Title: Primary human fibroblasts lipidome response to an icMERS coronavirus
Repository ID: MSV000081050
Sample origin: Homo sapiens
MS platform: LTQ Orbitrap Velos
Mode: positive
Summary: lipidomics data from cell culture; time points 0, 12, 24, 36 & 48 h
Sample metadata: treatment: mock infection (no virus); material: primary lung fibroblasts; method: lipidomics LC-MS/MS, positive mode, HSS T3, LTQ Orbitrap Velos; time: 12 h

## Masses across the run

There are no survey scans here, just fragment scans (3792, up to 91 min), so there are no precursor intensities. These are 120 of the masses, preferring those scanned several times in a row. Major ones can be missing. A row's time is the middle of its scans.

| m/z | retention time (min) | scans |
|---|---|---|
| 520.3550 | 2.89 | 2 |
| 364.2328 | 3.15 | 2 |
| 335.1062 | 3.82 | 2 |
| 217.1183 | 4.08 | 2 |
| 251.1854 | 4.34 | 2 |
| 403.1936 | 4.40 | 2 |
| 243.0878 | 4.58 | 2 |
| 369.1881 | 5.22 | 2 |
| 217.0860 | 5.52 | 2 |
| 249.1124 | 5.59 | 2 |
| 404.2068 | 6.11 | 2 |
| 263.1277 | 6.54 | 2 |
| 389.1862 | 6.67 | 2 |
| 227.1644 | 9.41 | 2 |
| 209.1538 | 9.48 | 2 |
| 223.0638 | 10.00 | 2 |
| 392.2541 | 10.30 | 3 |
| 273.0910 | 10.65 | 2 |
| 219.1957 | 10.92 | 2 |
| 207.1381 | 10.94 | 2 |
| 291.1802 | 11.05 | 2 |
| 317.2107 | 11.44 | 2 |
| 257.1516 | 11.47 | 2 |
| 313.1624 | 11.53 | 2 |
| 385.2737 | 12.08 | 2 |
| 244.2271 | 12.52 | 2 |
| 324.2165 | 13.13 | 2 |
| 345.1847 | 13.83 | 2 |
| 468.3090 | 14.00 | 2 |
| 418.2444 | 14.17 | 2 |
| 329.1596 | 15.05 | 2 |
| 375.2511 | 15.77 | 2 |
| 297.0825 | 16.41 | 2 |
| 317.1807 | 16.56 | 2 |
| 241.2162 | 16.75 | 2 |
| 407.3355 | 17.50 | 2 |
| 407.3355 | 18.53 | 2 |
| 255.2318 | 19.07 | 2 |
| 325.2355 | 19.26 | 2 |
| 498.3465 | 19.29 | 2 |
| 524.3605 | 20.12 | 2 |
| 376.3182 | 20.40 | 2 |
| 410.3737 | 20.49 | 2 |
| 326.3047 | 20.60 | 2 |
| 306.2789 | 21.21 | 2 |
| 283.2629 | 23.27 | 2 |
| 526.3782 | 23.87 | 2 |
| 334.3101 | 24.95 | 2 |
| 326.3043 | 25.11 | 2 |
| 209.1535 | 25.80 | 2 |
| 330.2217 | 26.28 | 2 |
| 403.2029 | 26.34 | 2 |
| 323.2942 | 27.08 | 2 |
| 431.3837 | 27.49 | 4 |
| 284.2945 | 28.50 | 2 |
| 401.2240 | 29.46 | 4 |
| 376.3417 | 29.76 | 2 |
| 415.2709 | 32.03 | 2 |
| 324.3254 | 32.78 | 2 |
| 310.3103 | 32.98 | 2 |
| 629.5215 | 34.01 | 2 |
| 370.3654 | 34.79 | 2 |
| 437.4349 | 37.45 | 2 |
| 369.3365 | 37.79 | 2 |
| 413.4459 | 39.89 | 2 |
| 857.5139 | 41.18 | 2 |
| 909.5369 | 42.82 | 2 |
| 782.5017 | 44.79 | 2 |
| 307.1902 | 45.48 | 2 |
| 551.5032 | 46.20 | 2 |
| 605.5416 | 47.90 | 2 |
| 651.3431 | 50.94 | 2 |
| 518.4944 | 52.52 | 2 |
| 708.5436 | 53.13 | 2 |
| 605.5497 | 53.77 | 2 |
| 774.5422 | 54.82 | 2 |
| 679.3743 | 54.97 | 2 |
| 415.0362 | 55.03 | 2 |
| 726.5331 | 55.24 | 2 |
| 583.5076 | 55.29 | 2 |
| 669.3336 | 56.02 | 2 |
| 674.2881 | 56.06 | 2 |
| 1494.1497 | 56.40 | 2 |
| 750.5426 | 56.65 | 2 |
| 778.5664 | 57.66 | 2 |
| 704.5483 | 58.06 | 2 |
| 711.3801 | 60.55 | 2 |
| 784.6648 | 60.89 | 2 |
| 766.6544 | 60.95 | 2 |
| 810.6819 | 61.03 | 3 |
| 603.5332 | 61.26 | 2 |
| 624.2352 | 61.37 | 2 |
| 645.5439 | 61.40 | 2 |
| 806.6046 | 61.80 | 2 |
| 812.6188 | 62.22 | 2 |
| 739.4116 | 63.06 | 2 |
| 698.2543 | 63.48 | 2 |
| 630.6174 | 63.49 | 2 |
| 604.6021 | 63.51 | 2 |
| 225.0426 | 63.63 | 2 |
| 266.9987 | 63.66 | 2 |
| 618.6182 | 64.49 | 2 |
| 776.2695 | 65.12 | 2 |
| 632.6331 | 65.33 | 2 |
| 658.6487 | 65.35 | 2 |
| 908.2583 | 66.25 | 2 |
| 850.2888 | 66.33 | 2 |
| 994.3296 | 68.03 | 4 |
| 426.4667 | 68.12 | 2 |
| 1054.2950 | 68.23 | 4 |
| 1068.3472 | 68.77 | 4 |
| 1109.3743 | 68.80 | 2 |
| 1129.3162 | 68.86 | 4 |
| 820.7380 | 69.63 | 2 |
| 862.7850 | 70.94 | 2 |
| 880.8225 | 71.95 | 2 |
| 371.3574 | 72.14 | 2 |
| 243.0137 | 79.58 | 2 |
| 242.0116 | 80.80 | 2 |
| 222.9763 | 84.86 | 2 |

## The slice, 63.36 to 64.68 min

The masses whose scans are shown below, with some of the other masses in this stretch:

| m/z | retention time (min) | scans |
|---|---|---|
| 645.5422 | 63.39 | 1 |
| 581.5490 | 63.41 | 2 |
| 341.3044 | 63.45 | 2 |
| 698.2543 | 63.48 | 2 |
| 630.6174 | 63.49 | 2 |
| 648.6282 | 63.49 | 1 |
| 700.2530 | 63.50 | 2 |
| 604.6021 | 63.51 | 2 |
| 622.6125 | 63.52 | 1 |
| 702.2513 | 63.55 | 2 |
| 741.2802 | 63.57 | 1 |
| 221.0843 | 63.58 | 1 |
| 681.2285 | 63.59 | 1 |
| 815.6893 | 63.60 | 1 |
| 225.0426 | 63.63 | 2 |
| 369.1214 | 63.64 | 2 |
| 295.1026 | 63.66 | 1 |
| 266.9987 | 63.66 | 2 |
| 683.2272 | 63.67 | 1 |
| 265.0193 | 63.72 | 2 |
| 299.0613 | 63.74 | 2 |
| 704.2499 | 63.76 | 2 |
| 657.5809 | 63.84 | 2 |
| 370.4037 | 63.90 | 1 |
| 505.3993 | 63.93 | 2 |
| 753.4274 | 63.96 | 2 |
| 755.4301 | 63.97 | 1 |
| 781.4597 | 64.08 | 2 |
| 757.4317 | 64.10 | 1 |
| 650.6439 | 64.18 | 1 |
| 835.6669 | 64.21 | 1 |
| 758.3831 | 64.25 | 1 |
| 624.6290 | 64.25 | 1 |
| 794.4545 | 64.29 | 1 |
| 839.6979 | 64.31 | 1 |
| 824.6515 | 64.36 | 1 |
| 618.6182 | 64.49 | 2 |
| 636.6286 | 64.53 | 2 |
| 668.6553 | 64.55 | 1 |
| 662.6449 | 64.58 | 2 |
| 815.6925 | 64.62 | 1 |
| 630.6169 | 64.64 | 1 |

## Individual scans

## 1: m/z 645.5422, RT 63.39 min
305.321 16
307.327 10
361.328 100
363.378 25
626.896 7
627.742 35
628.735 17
Composition C39H74NaO5+; not identified further. A better scan would help confirm this.

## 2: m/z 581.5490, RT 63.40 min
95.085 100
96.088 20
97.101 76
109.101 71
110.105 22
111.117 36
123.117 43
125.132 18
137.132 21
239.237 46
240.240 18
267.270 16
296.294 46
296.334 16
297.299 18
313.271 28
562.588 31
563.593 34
Ranked ion formulas (unconfirmed): C37H73O4+ 0.67. Top candidate: [M+H]+ of C37H72O4. If C37H73O4+: fragment formulas: 239.237 C16H31O+, 137.132 C10H17+, 125.132 C9H17+, 123.117 C9H15+, 111.117 C8H15+, 109.101 C8H13+, 97.101 C7H13+, 95.085 C7H11+.

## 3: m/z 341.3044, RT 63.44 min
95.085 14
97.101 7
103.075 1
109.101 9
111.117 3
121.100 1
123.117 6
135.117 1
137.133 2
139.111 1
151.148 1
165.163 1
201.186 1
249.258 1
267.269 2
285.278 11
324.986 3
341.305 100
Likely the lipid MG 18:0 (C21H42O4, [M+H-H2O]+). Confidence 0.83.
Fragment ions: 95.085: C7H11+; 97.101: C7H13+; 103.075: C5H11O2+; 109.101: C8H13+; 111.117: C8H15+; 121.100: C9H13+; 123.117: C9H15+; 135.117: C10H15+; 137.133: C10H17+; 139.111: C9H15O+; 151.148: C11H19+; 249.258: C18H33+ (C3H8O3 lost); 285.278: C18H37O2+ (C3H4O lost); 341.305: C21H41O3+ precursor

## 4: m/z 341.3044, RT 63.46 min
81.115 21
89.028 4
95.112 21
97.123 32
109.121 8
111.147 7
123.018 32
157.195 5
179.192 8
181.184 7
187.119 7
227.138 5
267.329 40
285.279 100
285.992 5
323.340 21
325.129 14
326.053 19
Ion formula probably C21H41O3+. Much of the strong signal is not assigned to this ion.

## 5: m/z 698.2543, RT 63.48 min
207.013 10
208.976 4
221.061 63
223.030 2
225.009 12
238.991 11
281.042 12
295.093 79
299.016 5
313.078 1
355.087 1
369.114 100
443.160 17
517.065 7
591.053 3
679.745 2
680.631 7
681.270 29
Likely siloxane background ion. A better scan would help confirm this. Confidence 0.93.

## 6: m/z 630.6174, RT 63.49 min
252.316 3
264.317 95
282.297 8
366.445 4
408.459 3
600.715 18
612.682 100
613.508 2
Composition C42H80NO2+; not identified further. A better scan would help confirm this. Much of the strong signal is not assigned to this ion.

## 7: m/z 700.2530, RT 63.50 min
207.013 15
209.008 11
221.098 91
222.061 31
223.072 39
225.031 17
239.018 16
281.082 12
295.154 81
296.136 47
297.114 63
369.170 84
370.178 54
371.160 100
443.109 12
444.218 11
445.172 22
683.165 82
Likely siloxane background ion. A better scan would help confirm this. Confidence 0.93.

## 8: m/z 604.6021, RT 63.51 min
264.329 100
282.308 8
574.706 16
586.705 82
Composition C40H78NO2+; not identified further. A better scan would help confirm this. Much of the strong signal is not assigned to this ion.

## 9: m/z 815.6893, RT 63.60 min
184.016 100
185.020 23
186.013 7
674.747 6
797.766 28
Tentatively the lipid SM 42:2;O2 (C47H93N2O6P, [M+H]+). The selected precursor is its M+2 isotope peak. Confidence 0.54.

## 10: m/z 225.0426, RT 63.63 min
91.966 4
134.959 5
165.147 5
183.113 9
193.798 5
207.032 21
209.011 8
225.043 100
Likely siloxane background ion. Confidence 0.95.

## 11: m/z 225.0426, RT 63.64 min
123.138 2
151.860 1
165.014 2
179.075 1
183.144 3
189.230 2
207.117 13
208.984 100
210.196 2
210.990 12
Likely siloxane background ion. A better scan would help confirm this. Confidence 0.93.

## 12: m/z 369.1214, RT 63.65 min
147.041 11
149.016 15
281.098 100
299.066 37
Likely siloxane background ion. A better scan would help confirm this. Confidence 0.93.

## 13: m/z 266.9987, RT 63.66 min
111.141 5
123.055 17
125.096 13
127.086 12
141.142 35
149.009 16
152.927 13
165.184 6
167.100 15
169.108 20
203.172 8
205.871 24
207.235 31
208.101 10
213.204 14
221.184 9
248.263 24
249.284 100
Unassigned.

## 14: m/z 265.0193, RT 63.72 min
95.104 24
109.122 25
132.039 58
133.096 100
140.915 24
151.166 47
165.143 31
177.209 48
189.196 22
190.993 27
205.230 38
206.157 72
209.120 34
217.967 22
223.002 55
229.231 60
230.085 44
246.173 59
No annotation.

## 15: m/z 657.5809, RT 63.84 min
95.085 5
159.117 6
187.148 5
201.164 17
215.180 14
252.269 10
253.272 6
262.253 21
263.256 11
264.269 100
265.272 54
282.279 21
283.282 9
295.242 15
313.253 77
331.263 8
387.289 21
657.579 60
Composition C43H77O4+; not identified further. A better scan would help confirm this. Much of the strong signal is not assigned to this ion.

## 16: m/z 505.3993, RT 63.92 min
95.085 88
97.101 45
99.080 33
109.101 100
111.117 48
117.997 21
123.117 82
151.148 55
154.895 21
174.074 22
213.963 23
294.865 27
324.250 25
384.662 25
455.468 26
Low-mass fragments fit 151.148 C11H19+, 123.117 C9H15+, 111.117 C8H15+, 109.101 C8H13+, 97.101 C7H13+, 95.085 C7H11+.

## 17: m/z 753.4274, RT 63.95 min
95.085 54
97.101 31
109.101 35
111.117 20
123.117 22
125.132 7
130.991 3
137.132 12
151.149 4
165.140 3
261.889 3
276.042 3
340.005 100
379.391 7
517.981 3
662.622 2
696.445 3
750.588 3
Low-mass fragments fit 137.132 C10H17+, 125.132 C9H17+, 123.117 C9H15+, 111.117 C8H15+, 109.101 C8H13+, 97.101 C7H13+, 95.085 C7H11+.

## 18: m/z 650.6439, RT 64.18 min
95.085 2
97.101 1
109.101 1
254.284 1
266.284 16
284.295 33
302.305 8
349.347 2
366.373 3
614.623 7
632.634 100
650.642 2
Tentatively the lipid Cer 42:1;O2 (C42H83NO3, [M+H]+). Confidence 0.67.
Fragment ions: 266.284: C18H36N+; 284.295: C18H38NO+; 302.305: C18H40NO2+; 614.623: C42H80NO+ (2 H2O lost); 632.634: C42H82NO2+ (H2O lost); 650.642: C42H84NO3+ precursor

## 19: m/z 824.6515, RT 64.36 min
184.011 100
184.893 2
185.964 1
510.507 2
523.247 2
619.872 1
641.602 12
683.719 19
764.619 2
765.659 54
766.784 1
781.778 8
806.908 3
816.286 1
Ion formula probably C48H91NO7P+.

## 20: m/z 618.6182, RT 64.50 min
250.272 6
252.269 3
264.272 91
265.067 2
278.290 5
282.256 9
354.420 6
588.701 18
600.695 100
Composition C41H80NO2+; not identified further. A better scan would help confirm this. Much of the strong signal is not assigned to this ion.

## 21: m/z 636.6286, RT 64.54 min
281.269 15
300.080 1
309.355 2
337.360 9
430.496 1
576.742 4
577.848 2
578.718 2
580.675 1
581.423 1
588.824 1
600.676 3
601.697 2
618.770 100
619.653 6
Ion formula probably C41H82NO3+. Much of the strong signal is not assigned to this ion.

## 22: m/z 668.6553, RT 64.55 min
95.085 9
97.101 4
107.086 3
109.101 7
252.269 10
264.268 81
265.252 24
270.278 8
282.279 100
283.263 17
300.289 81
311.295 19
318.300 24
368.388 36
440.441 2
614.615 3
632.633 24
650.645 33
Tentatively the lipid Cer 42:0;O3 (C42H85NO4, [M+H]+). Confidence 0.70.
Fragment ions: 95.085: C7H11+; 109.101: C8H13+; 252.269: C17H34N+; 264.268: C18H34N+; 265.252: C18H33O+; 270.278: C17H36NO+; 282.279: C18H36NO+; 283.263: C18H35O2+; 300.289: C18H38NO2+; 311.295: C20H39O2+; 318.300: C18H40NO3+; 368.388: C24H50NO+; 632.633: C42H82NO2+ (2 H2O lost); 650.645: C42H84NO3+ (H2O lost)

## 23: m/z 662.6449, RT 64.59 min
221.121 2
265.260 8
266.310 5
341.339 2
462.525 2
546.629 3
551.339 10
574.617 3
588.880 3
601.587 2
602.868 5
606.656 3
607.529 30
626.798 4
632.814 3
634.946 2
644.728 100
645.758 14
Likely inorganic or metal-containing ion. Confidence 0.65.

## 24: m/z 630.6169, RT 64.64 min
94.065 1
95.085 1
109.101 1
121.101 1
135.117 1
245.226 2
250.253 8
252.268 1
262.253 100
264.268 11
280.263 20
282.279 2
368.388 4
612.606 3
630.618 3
Tentatively the lipid Cer 42:2;O2 (C42H81NO3, [M+H-H2O]+). Confidence 0.65.
Fragment ions: 250.253: C17H32N+; 262.253: C18H32N+; 264.268: C18H34N+; 280.263: C18H34NO+; 368.388: C24H50NO+; 630.618: C42H80NO2+ precursor

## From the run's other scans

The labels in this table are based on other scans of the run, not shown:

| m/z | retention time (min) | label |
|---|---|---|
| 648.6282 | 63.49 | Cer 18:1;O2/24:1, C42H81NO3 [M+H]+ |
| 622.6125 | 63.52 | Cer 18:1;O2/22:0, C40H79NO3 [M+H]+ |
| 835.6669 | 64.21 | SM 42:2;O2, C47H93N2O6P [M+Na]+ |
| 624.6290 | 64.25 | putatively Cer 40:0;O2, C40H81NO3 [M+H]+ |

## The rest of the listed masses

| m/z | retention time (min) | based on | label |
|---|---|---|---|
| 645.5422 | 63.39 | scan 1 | probably C39H74NaO5+ |
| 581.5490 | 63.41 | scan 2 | not assigned |
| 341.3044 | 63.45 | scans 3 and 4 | likely MG 18:0, C21H42O4 [M+H-H2O]+ |
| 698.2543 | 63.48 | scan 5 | probably a siloxane background ion |
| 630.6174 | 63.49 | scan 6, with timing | probably [M+H-H2O]+ of the molecule that gives 648.6282 (Cer 18:1;O2/24:1) |
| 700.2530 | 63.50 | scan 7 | probably a siloxane background ion |
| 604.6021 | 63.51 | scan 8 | probably C40H78NO2+ (the spectrum may be mixed) |
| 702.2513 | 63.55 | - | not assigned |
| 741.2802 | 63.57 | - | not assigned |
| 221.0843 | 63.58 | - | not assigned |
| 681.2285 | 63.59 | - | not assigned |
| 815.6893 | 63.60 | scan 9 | perhaps an isotope peak of C47H94N2O6P+ |
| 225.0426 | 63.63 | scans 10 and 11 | probably a siloxane background ion |
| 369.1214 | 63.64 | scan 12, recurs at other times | probably a siloxane background ion (perhaps background, or a peak's tail) |
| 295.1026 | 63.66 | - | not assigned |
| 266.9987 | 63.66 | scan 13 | not assigned |
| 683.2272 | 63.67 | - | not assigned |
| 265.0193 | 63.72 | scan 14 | not assigned |
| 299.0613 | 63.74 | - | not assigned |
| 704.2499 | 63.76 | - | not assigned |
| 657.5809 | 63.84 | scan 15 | probably C43H77O4+ (the spectrum may be mixed) |
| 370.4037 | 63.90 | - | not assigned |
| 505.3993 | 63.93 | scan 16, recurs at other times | not assigned (perhaps background, or a peak's tail) |
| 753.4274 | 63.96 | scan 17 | not assigned |
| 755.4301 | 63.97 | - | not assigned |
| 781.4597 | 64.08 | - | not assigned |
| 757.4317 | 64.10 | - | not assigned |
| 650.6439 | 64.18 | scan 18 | tentatively Cer 42:1;O2, C42H83NO3 [M+H]+ |
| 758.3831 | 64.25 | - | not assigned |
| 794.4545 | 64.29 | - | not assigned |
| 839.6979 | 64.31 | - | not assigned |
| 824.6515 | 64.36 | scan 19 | tentatively C48H91NO7P+ |
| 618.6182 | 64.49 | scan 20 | probably C41H80NO2+ (the spectrum may be mixed) |
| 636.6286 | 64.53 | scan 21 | tentatively C41H82NO3+ (the spectrum may be mixed) |
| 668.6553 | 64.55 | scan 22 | tentatively Cer 42:0;O3, C42H85NO4 [M+H]+ |
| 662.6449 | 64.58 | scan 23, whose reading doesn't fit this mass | not assigned |
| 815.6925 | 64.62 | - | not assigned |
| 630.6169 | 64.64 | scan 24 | tentatively Cer 42:2;O2, C42H81NO3 [M+H-H2O]+ |

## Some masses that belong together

- At 63.49 min, 2 masses probably come from one molecule, Cer 18:1;O2/24:1 (C42H81NO3): 648.6282 [M+H]+ and 630.6174 [M+H-H2O]+.